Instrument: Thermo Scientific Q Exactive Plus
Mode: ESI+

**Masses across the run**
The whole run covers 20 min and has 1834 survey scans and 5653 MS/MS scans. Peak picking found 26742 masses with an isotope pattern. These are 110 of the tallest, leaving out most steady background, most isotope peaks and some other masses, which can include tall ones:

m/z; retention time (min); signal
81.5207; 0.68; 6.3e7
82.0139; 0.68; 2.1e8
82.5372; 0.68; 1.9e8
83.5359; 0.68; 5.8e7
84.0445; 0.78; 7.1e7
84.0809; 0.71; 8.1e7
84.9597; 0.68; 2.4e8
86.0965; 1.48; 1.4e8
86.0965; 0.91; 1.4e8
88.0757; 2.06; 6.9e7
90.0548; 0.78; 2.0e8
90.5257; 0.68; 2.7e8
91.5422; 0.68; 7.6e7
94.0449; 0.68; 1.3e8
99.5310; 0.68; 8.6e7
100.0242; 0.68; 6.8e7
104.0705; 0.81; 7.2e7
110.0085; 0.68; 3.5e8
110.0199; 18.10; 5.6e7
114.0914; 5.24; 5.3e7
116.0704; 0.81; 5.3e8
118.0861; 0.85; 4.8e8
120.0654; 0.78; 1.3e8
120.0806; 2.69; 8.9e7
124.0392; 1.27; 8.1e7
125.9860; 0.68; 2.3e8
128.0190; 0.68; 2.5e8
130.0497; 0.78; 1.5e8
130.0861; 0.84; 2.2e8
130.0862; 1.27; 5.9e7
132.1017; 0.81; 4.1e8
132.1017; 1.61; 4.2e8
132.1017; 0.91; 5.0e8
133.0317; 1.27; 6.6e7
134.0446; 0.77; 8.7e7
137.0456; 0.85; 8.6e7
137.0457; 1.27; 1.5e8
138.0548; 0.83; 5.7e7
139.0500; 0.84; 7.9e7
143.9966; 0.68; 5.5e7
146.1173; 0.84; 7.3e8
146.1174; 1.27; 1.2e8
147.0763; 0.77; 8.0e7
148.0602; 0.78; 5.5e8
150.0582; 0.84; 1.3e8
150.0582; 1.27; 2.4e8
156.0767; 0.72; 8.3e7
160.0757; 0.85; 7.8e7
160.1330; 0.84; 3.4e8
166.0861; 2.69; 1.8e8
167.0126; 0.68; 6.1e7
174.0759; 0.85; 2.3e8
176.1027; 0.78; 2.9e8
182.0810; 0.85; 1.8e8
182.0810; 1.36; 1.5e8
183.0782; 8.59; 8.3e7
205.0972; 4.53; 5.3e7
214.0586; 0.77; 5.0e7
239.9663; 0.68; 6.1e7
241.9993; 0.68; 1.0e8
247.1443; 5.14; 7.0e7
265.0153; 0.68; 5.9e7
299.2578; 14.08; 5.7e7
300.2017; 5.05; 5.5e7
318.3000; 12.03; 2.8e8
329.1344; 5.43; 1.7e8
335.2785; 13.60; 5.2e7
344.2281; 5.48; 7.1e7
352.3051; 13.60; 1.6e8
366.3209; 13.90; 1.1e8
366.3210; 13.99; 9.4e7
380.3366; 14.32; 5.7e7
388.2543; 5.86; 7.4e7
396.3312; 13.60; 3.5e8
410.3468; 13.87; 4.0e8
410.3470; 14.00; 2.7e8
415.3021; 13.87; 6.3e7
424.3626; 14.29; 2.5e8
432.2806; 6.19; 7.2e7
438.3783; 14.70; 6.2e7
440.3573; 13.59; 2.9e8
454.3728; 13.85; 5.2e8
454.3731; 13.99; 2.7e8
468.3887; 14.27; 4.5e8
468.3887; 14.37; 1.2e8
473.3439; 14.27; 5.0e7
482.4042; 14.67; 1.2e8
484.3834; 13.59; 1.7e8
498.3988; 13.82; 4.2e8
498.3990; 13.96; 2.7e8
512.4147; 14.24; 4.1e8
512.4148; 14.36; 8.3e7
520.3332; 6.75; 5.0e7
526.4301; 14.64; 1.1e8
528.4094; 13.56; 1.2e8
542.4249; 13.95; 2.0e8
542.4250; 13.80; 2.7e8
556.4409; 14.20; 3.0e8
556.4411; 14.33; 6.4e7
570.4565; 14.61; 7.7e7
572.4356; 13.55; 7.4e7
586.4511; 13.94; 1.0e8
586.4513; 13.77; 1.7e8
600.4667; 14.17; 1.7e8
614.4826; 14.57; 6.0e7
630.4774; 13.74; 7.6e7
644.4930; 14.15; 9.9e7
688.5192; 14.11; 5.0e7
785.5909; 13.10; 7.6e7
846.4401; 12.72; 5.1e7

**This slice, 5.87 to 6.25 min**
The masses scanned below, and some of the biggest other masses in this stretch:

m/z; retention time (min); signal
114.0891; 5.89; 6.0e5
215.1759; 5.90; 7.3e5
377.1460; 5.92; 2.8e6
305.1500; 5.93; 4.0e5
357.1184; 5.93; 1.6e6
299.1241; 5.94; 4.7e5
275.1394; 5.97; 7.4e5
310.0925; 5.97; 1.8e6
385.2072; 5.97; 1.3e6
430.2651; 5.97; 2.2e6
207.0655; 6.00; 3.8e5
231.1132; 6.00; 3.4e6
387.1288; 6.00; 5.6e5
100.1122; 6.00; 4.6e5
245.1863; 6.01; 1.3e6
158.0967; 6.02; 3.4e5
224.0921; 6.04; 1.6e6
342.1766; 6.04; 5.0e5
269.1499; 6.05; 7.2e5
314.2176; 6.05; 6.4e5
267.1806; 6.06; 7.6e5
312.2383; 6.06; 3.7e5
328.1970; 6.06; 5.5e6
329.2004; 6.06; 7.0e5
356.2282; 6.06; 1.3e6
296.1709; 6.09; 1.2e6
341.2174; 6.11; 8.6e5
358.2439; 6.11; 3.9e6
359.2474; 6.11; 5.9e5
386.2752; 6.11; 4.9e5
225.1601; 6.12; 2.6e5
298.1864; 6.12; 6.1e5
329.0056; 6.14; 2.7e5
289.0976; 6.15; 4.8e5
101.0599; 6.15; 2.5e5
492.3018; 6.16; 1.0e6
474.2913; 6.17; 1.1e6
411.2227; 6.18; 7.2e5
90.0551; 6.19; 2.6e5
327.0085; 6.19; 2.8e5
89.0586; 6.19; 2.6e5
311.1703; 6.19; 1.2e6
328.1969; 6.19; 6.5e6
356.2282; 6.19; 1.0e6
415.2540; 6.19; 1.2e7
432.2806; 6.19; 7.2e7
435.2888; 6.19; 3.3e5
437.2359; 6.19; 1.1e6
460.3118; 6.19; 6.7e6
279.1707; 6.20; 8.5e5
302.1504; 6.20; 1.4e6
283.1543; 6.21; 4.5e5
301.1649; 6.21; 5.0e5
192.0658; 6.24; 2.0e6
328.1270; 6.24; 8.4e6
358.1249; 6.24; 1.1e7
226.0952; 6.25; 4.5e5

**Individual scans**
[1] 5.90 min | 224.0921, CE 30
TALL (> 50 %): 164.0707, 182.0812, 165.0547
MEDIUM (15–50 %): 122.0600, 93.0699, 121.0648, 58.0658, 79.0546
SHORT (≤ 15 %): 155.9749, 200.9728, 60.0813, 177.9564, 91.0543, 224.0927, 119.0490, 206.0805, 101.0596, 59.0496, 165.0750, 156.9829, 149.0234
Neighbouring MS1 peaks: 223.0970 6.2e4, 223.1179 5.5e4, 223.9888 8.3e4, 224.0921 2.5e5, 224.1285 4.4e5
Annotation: Composition C11H14NO4+; not identified further.
Peak formulas, by exact mass:
- 58.0658: C3H8N+
- 59.0496: C3H7O+
- 60.0813: C3H10N+
- 79.0546: C6H7+
- 91.0543: C7H7+
- 93.0699: C7H9+
- 101.0596: C5H9O2+
- 119.0490: C8H7O+
- 121.0648: C8H9O+
- 122.0600: C7H8NO+
- 164.0707: C9H10NO2+
- 165.0547: C9H9O3+
- 182.0812: C9H12NO3+
- 206.0805: C11H12NO3+
- 224.0927: precursor

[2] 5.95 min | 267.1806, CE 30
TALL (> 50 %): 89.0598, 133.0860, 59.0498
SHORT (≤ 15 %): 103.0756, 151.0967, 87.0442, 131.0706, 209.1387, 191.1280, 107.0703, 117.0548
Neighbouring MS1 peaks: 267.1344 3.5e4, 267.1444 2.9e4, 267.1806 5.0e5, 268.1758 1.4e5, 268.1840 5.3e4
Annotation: Ion C12H27O6+, likely [M+H]+ of C12H26O6; structure open.
Peak formulas, by exact mass:
- 59.0498: C3H7O+
- 87.0442: C4H7O2+
- 89.0598: C4H9O2+
- 103.0756: C5H11O2+
- 107.0703: C4H11O3+
- 117.0548: C5H9O3+
- 131.0706: C6H11O3+
- 151.0967: C6H15O4+
- 191.1280: C9H19O4+
- 209.1387: C9H21O5+
Ranked candidates for C12H26O6 [M+H]+:
- CC(O)COCCOCCOCCOCC(C)O (8%)
- CC(CO)OCCOCCOCCOC(C)CO (5%)
- OCCCOCCOCCOCCOCCCO (5%)
- CC(CO)OCC(C)OCCOCCOCCO (in silico) (4%)
- CC(O)COC(C)COCCOCCOCCO (in silico) (3%)
- something else (75%)

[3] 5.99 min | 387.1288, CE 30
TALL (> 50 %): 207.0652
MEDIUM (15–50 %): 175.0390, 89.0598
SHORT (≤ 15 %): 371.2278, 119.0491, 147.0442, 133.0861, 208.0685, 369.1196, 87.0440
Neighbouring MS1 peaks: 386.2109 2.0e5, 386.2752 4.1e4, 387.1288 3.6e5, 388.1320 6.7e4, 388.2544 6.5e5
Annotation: Ion C17H23O10+, likely [M+H]+ of C17H22O10; structure open.
Peak formulas, by exact mass:
- 89.0598: C4H9O2+
- 119.0491: C8H7O+
- 147.0442: C9H7O2+
- 175.0390: C10H7O3+
- 207.0652: C11H11O4+
Ranked candidates for C17H22O10 [M+H]+:
- COc1cc(C=CC(=O)OCC2OC(O)C(O)C(O)C2O)cc(OC)c1O (11%)
- Sinapoylhexoside, COc1cc(C=CC(=O)OC2OC(CO)C(O)C(O)C2O)cc(OC)c1O (10%)
- something else (79%)

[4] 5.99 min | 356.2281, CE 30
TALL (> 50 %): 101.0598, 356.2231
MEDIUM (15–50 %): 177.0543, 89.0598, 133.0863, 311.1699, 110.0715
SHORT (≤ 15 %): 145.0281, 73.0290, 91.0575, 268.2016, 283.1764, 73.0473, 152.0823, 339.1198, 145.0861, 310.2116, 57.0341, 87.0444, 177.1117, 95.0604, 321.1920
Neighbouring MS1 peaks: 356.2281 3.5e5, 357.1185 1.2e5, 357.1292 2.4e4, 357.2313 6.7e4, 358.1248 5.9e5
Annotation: Mass differences fit C2H7N to 311.1699. By mass alone: 145.0861 C7H13O3+, 101.0598 C5H9O2+, 95.0604 C5H7N2+, 89.0598 C4H9O2+, 87.0444 C4H7O2+, 73.0290 C3H5O2+, 57.0341 C3H5O+. Possible markers: 89.0598 (polyethylene glycol unit). No confident formula. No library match.

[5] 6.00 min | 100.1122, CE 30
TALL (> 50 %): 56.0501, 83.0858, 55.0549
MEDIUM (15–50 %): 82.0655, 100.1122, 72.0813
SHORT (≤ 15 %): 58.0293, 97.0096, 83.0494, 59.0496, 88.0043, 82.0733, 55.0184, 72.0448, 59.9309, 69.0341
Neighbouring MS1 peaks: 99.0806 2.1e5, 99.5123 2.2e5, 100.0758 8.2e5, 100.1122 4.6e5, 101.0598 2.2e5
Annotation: Ion C6H14N+, likely [M+H]+ of C6H13N; structure open. A better scan would help confirm this. The spectrum may be mixed.
Peak formulas, by exact mass:
- 55.0549: C4H7+
- 56.0501: C3H6N+
- 72.0813: C4H10N+
- 83.0858: C6H11+
- 100.1122: precursor
Ranked candidates for C6H13N [M+H]+:
- Cyclohexylamine, NC1CCCCC1 (19%)
- 4-Methylpiperidine, CC1CCNCC1 (8%)
- Hexamethyleneimine, C1CCCNCC1 (3%)
- something else (70%)

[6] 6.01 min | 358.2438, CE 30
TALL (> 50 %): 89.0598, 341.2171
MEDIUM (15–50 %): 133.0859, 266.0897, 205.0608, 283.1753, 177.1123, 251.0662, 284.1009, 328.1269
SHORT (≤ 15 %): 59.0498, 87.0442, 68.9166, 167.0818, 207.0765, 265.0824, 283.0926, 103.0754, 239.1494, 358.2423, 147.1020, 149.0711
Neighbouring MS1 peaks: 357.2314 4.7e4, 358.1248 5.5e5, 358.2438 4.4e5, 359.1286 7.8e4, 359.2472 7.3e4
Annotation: Ion formula probably C15H36NO8+. This ion alone may not settle the call. The spectrum may be mixed.
Peak formulas, by exact mass:
- 59.0498: C3H7O+
- 87.0442: C4H7O2+
- 89.0598: C4H9O2+
- 103.0754: C5H11O2+
- 177.1123: C8H17O4+
- 283.1753: C12H27O7+
- 341.2171: C15H33O8+
- 358.2423: precursor

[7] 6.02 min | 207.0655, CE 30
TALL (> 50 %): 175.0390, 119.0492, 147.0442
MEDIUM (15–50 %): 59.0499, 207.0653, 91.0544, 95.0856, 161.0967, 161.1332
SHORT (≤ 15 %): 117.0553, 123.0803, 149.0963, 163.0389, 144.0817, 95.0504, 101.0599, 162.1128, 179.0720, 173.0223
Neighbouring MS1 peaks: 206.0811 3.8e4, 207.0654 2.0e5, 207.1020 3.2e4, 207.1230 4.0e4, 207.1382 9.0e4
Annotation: Appears at about the same time as scan 3, whose fragments include this mass, so it may be a piece formed before the scan. Without that clue: Likely Sinapic acid, COc1cc(C=CC(=O)O)cc(OC)c1O (C11H12O5, [M+H-H2O]+). The spectrum may be mixed.
Peak formulas, by exact mass:
- 59.0499: C3H7O+
- 91.0544: C7H7+ benzyl/tropylium
- 119.0492: C8H7O+
- 123.0803: C8H11O+
- 147.0442: C9H7O2+ coumaroyl acylium
- 163.0389: C9H7O3+ caffeoyl acylium
- 175.0390: C10H7O3+
- 207.0653: precursor
Ranked candidates for C11H12O5 [M+H-H2O]+:
- Sinapic acid, COc1cc(C=CC(=O)O)cc(OC)c1O (75%)
- something else (25%)

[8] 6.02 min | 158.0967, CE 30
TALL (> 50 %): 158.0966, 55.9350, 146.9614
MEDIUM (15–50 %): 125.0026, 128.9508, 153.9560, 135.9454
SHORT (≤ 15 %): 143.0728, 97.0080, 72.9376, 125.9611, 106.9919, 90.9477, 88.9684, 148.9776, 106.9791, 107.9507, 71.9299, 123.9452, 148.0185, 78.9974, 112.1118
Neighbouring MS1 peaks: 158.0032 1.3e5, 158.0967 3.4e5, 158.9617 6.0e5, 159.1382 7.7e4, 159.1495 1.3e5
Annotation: Composition C11H12N+; not identified further. May be an in-source fragment. Some main peaks are unassigned, so the spectrum may be mixed.

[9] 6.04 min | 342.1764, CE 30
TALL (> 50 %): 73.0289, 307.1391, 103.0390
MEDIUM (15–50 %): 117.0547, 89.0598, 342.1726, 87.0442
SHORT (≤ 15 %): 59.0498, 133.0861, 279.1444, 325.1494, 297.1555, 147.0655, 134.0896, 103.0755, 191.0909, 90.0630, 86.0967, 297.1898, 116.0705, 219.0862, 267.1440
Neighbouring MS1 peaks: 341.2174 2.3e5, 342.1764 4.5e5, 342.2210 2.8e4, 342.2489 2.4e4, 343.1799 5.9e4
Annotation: Ion C13H28NO9+, likely [M+NH4]+ of C13H24O9; structure open.
Peak formulas, by exact mass:
- 59.0498: C3H7O+
- 73.0289: C3H5O2+
- 87.0442: C4H7O2+
- 89.0598: C4H9O2+
- 103.0390: C4H7O3+
- 103.0755: C5H11O2+
- 117.0547: C5H9O3+
- 147.0655: C6H11O4+
- 191.0909: C8H15O5+
- 279.1444: C12H23O7+
- 297.1555: C12H25O8+
- 307.1391: C13H23O8+
- 325.1494: C13H25O9+
- 342.1726: precursor
Ranked candidates for C13H24O9 [M+NH4]+:
- O=COCCOCCOCCOCCOCCOCC(=O)O (in silico) (19%)
- something else (81%)

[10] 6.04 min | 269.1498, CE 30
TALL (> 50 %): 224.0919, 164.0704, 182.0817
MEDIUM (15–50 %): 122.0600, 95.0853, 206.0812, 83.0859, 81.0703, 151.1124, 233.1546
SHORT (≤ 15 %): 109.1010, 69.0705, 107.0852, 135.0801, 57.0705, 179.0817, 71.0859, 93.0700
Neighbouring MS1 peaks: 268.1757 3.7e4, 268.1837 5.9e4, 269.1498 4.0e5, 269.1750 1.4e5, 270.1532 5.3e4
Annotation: Ion C13H21N2O4+, likely [M+NH4]+ of C13H17NO4; structure open.
Peak formulas, by exact mass:
- 57.0705: C4H9+
- 69.0705: C5H9+
- 71.0859: C5H11+
- 81.0703: C6H9+
- 83.0859: C6H11+
- 93.0700: C7H9+
- 95.0853: C7H11+
- 107.0852: C8H11+
- 109.1010: C8H13+
- 122.0600: C7H8NO+
- 135.0801: C9H11O+
- 151.1124: C10H15O+
- 164.0704: C9H10NO2+
- 179.0817: C9H11N2O2+
- 182.0817: C9H12NO3+
- 206.0812: C11H12NO3+
- 224.0919: C11H14NO4+

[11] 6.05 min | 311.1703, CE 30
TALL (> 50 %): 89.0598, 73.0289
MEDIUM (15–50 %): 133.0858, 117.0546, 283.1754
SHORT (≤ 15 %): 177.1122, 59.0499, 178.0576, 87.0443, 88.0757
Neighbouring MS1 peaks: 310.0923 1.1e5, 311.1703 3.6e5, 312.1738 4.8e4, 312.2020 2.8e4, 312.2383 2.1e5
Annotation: Tentatively O=COCCOCCOCCOCCOCCOCCO (C13H26O8, [M+H]+).
Peak formulas, by exact mass:
- 59.0499: C3H7O+
- 73.0289: C3H5O2+
- 87.0443: C4H7O2+
- 89.0598: C4H9O2+
- 117.0546: C5H9O3+
- 177.1122: C8H17O4+
- 283.1754: C12H27O7+
Ranked candidates for C13H26O8 [M+H]+:
- O=COCCOCCOCCOCCOCCOCCO (69%)
- O=C(O)CCOCCOCCOCCOCCOCCO (3%)
- something else (28%)

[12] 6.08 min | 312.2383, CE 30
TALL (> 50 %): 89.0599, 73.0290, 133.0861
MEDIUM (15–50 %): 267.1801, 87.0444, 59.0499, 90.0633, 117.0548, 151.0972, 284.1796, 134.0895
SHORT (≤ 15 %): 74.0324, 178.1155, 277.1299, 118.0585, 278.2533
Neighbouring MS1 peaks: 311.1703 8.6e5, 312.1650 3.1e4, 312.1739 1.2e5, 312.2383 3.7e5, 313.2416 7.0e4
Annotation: Ion formula probably C14H34NO6+.
Peak formulas, by exact mass:
- 59.0499: C3H7O+
- 73.0290: C3H5O2+
- 87.0444: C4H7O2+
- 89.0599: C4H9O2+
- 117.0548: C5H9O3+
- 151.0972: C6H15O4+
- 267.1801: C12H27O6+

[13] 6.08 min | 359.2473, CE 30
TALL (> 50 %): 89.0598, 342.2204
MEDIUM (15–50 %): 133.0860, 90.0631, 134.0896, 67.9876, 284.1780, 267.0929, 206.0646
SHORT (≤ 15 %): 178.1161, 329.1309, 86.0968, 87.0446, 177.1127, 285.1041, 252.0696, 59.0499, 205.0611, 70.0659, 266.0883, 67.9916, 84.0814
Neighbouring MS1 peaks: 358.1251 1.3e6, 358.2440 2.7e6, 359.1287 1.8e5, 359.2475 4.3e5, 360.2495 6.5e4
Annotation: Composition C15H36NO8+; not identified further. The selected precursor is its M+1 isotope peak.

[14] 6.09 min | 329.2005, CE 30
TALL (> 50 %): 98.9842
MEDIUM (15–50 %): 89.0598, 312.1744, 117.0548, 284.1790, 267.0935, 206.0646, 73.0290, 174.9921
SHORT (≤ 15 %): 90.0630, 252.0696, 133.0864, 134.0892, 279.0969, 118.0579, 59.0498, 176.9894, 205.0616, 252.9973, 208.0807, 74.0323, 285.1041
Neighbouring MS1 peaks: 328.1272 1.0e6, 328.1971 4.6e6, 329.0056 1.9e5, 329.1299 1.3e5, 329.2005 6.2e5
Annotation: Ion formula probably C13H30NO8+. The selected precursor is its M+1 isotope peak.

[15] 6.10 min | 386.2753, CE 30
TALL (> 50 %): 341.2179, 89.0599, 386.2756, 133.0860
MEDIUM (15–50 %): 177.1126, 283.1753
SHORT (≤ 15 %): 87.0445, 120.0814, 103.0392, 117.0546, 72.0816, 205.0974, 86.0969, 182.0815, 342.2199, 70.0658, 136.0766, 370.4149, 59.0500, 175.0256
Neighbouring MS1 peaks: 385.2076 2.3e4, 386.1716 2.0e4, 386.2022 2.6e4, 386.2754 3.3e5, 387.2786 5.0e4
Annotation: Mass differences fit C2H7N to 341.2179. By mass alone: 120.0814 C8H10N+, 117.0546 C5H9O3+, 103.0392 C4H7O3+, 89.0599 C4H9O2+, 87.0445 C4H7O2+, 86.0969 C5H12N+, 70.0658 C4H8N+. Possible markers: 89.0599 (polyethylene glycol unit). No confident formula. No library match.

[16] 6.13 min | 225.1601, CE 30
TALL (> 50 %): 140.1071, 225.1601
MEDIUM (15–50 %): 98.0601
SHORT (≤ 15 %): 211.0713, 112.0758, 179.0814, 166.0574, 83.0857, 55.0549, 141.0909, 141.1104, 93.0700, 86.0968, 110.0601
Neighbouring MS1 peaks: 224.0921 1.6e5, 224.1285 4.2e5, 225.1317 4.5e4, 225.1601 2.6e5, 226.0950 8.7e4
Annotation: Ion C12H21N2O2+, likely [M+H]+ of C12H20N2O2; structure open.
Peak formulas, by exact mass:
- 98.0601: C5H8NO+
- 112.0758: C6H10NO+
- 140.1071: C8H14NO+
- 225.1601: precursor
Ranked candidates for C12H20N2O2 [M+H]+:
- 1-[3-(2-oxopyrrolidin-1-yl)butyl]pyrrolidin-2-one, CC(CCN1CCCC1=O)N1CCCC1=O (45%)
- 1-[4-(2-oxopyrrolidin-1-yl)butyl]pyrrolidin-2-one, O=C1CCCN1CCCCN1CCCC1=O (4%)
- something else (51%)

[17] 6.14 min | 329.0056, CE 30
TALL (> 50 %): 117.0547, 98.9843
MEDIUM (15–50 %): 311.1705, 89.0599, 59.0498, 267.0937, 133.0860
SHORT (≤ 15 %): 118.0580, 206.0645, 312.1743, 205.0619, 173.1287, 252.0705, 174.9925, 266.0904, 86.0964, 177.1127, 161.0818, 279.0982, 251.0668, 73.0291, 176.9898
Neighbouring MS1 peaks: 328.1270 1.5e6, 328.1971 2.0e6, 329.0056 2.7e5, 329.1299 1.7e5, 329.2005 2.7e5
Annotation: Ion formula probably C9H19Cl3O4P+. The selected precursor is its M+2 isotope peak. The spectrum may be mixed.

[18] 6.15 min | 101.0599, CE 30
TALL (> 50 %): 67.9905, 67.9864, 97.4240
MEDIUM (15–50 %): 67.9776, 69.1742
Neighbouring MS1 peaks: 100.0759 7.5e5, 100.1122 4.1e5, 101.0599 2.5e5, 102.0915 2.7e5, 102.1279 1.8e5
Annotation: Ion formula probably C5H9O2+. Some main peaks are unassigned, so the spectrum may be mixed. The spectrum may be mixed.

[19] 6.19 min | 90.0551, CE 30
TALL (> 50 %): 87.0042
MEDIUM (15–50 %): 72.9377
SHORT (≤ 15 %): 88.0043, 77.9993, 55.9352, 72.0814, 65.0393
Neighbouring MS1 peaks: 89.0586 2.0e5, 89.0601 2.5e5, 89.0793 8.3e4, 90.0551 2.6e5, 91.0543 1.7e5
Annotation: Composition C3H8NO2+; not identified further. Some main peaks are unassigned, so the spectrum may be mixed.

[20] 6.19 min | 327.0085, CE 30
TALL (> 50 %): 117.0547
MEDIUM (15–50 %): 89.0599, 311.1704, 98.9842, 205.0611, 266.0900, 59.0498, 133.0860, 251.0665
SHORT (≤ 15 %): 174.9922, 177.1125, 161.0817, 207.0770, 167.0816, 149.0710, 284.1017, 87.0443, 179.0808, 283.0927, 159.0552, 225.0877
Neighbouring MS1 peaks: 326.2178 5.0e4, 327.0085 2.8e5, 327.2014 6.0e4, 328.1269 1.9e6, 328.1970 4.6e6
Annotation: Ion C9H19Cl3O4P+, likely [M+H]+ of C9H18Cl3O4P; structure open.

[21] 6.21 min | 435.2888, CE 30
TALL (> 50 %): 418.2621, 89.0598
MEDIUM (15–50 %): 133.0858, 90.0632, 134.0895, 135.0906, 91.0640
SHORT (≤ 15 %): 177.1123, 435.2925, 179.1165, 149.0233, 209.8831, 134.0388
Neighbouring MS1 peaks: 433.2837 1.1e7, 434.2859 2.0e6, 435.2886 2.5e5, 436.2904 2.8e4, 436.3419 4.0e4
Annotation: Mass differences fit NH3 to 418.2621. By mass alone: 89.0598 C4H9O2+. Possible markers: 89.0598 (polyethylene glycol unit). Ranked ion formulas (unconfirmed): C21H43N2O5S+ 0.36. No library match.

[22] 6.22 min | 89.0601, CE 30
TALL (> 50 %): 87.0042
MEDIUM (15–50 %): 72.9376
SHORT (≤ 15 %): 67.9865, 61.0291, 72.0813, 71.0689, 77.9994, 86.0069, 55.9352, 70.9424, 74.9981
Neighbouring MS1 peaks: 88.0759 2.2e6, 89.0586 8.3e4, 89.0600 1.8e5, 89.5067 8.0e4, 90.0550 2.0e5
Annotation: Composition C4H9O2+; not identified further. A better scan would help confirm this. Some main peaks are unassigned, so the spectrum may be mixed. The spectrum may be mixed.

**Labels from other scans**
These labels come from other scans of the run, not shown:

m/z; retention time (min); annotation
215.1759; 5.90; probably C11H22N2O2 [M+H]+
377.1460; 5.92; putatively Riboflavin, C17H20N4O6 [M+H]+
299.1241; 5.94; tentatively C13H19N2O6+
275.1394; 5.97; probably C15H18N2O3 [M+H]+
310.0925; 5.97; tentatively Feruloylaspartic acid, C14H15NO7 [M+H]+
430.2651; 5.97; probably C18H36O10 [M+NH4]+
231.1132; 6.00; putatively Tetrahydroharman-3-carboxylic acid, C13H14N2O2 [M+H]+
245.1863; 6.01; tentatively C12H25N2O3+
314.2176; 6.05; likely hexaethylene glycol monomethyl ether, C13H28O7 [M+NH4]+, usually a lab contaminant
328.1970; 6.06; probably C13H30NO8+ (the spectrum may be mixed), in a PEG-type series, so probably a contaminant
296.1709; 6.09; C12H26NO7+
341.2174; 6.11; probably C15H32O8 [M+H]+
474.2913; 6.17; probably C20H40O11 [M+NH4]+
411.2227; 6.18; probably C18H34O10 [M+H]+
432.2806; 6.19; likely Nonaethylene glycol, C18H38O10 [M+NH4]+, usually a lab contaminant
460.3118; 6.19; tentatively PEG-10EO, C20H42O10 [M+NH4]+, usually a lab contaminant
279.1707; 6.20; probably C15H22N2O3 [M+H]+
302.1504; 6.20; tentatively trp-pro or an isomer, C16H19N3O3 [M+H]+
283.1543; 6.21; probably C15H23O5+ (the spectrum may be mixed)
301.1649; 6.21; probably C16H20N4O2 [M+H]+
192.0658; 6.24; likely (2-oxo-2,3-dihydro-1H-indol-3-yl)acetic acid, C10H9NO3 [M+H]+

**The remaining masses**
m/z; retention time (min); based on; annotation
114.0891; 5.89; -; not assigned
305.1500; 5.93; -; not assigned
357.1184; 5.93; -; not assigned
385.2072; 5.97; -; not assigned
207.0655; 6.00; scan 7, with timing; likely Sinapic acid, C11H12O5 [M+H-H2O]+ (the spectrum may be mixed), though it may just be an in-source fragment of the molecule that gives 387.1288 (C17H22O10)
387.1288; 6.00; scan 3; probably C17H22O10 [M+H]+
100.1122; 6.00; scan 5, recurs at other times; probably C6H13N [M+H]+ (the spectrum may be mixed) (perhaps background, or a peak's tail)
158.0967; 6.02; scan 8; probably C11H12N+ (the spectrum may be mixed)
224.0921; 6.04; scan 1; C11H14NO4+
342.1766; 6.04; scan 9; probably C13H24O9 [M+NH4]+
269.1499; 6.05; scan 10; probably C13H17NO4 [M+NH4]+
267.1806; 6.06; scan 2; probably C12H26O6 [M+H]+
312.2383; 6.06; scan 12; tentatively C14H34NO6+
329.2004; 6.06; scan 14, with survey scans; probably an isotope peak of 328.1970
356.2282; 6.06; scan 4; not assigned
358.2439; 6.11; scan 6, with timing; probably [M+NH4]+ of the molecule that gives 341.2174 (C15H32O8)
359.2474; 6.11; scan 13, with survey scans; probably an isotope peak of 358.2439
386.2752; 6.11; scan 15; not assigned
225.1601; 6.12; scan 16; probably C12H20N2O2 [M+H]+
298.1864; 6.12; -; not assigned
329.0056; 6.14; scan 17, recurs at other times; perhaps an isotope peak of C9H19Cl3O4P+ (perhaps background, or a peak's tail)
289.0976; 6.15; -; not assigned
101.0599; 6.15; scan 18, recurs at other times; tentatively C5H9O2+ (the spectrum may be mixed) (perhaps background, or a peak's tail)
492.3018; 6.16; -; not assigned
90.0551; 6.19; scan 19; probably C3H8NO2+ (the spectrum may be mixed)
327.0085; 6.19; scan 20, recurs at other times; probably C9H18Cl3O4P [M+H]+ (perhaps background, or a peak's tail)
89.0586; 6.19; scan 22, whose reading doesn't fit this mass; not assigned
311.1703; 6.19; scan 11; tentatively O=COCCOCCOCCOCCOCCOCCO, C13H26O8 [M+H]+, usually a lab contaminant
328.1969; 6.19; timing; probably [M+NH4]+ of the molecule that gives 311.1703 (tentatively O=COCCOCCOCCOCCOCCOCCO), usually a lab contaminant
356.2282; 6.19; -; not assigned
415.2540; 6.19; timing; probably [M+H]+ of the molecule that gives 432.2806 (likely Nonaethylene glycol), usually a lab contaminant
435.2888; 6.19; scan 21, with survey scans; probably an isotope peak of 432.2806
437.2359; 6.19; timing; probably [M+Na]+ of the molecule that gives 432.2806 (likely Nonaethylene glycol), usually a lab contaminant
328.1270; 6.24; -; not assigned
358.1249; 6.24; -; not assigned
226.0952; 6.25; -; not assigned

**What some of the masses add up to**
- At 6.11 min, 2 masses probably come from one molecule, C15H32O8: 341.2174 [M+H]+ and 358.2439 [M+NH4]+.
- At 6.19 min, 3 masses probably come from one molecule, likely Nonaethylene glycol (C18H38O10), usually a lab contaminant: 432.2806 [M+NH4]+, 415.2540 [M+H]+ and 437.2359 [M+Na]+.
- At 6.19 min, 2 masses probably come from one molecule, tentatively O=COCCOCCOCCOCCOCCOCCO (C13H26O8), usually a lab contaminant: 311.1703 [M+H]+ and 328.1969 [M+NH4]+.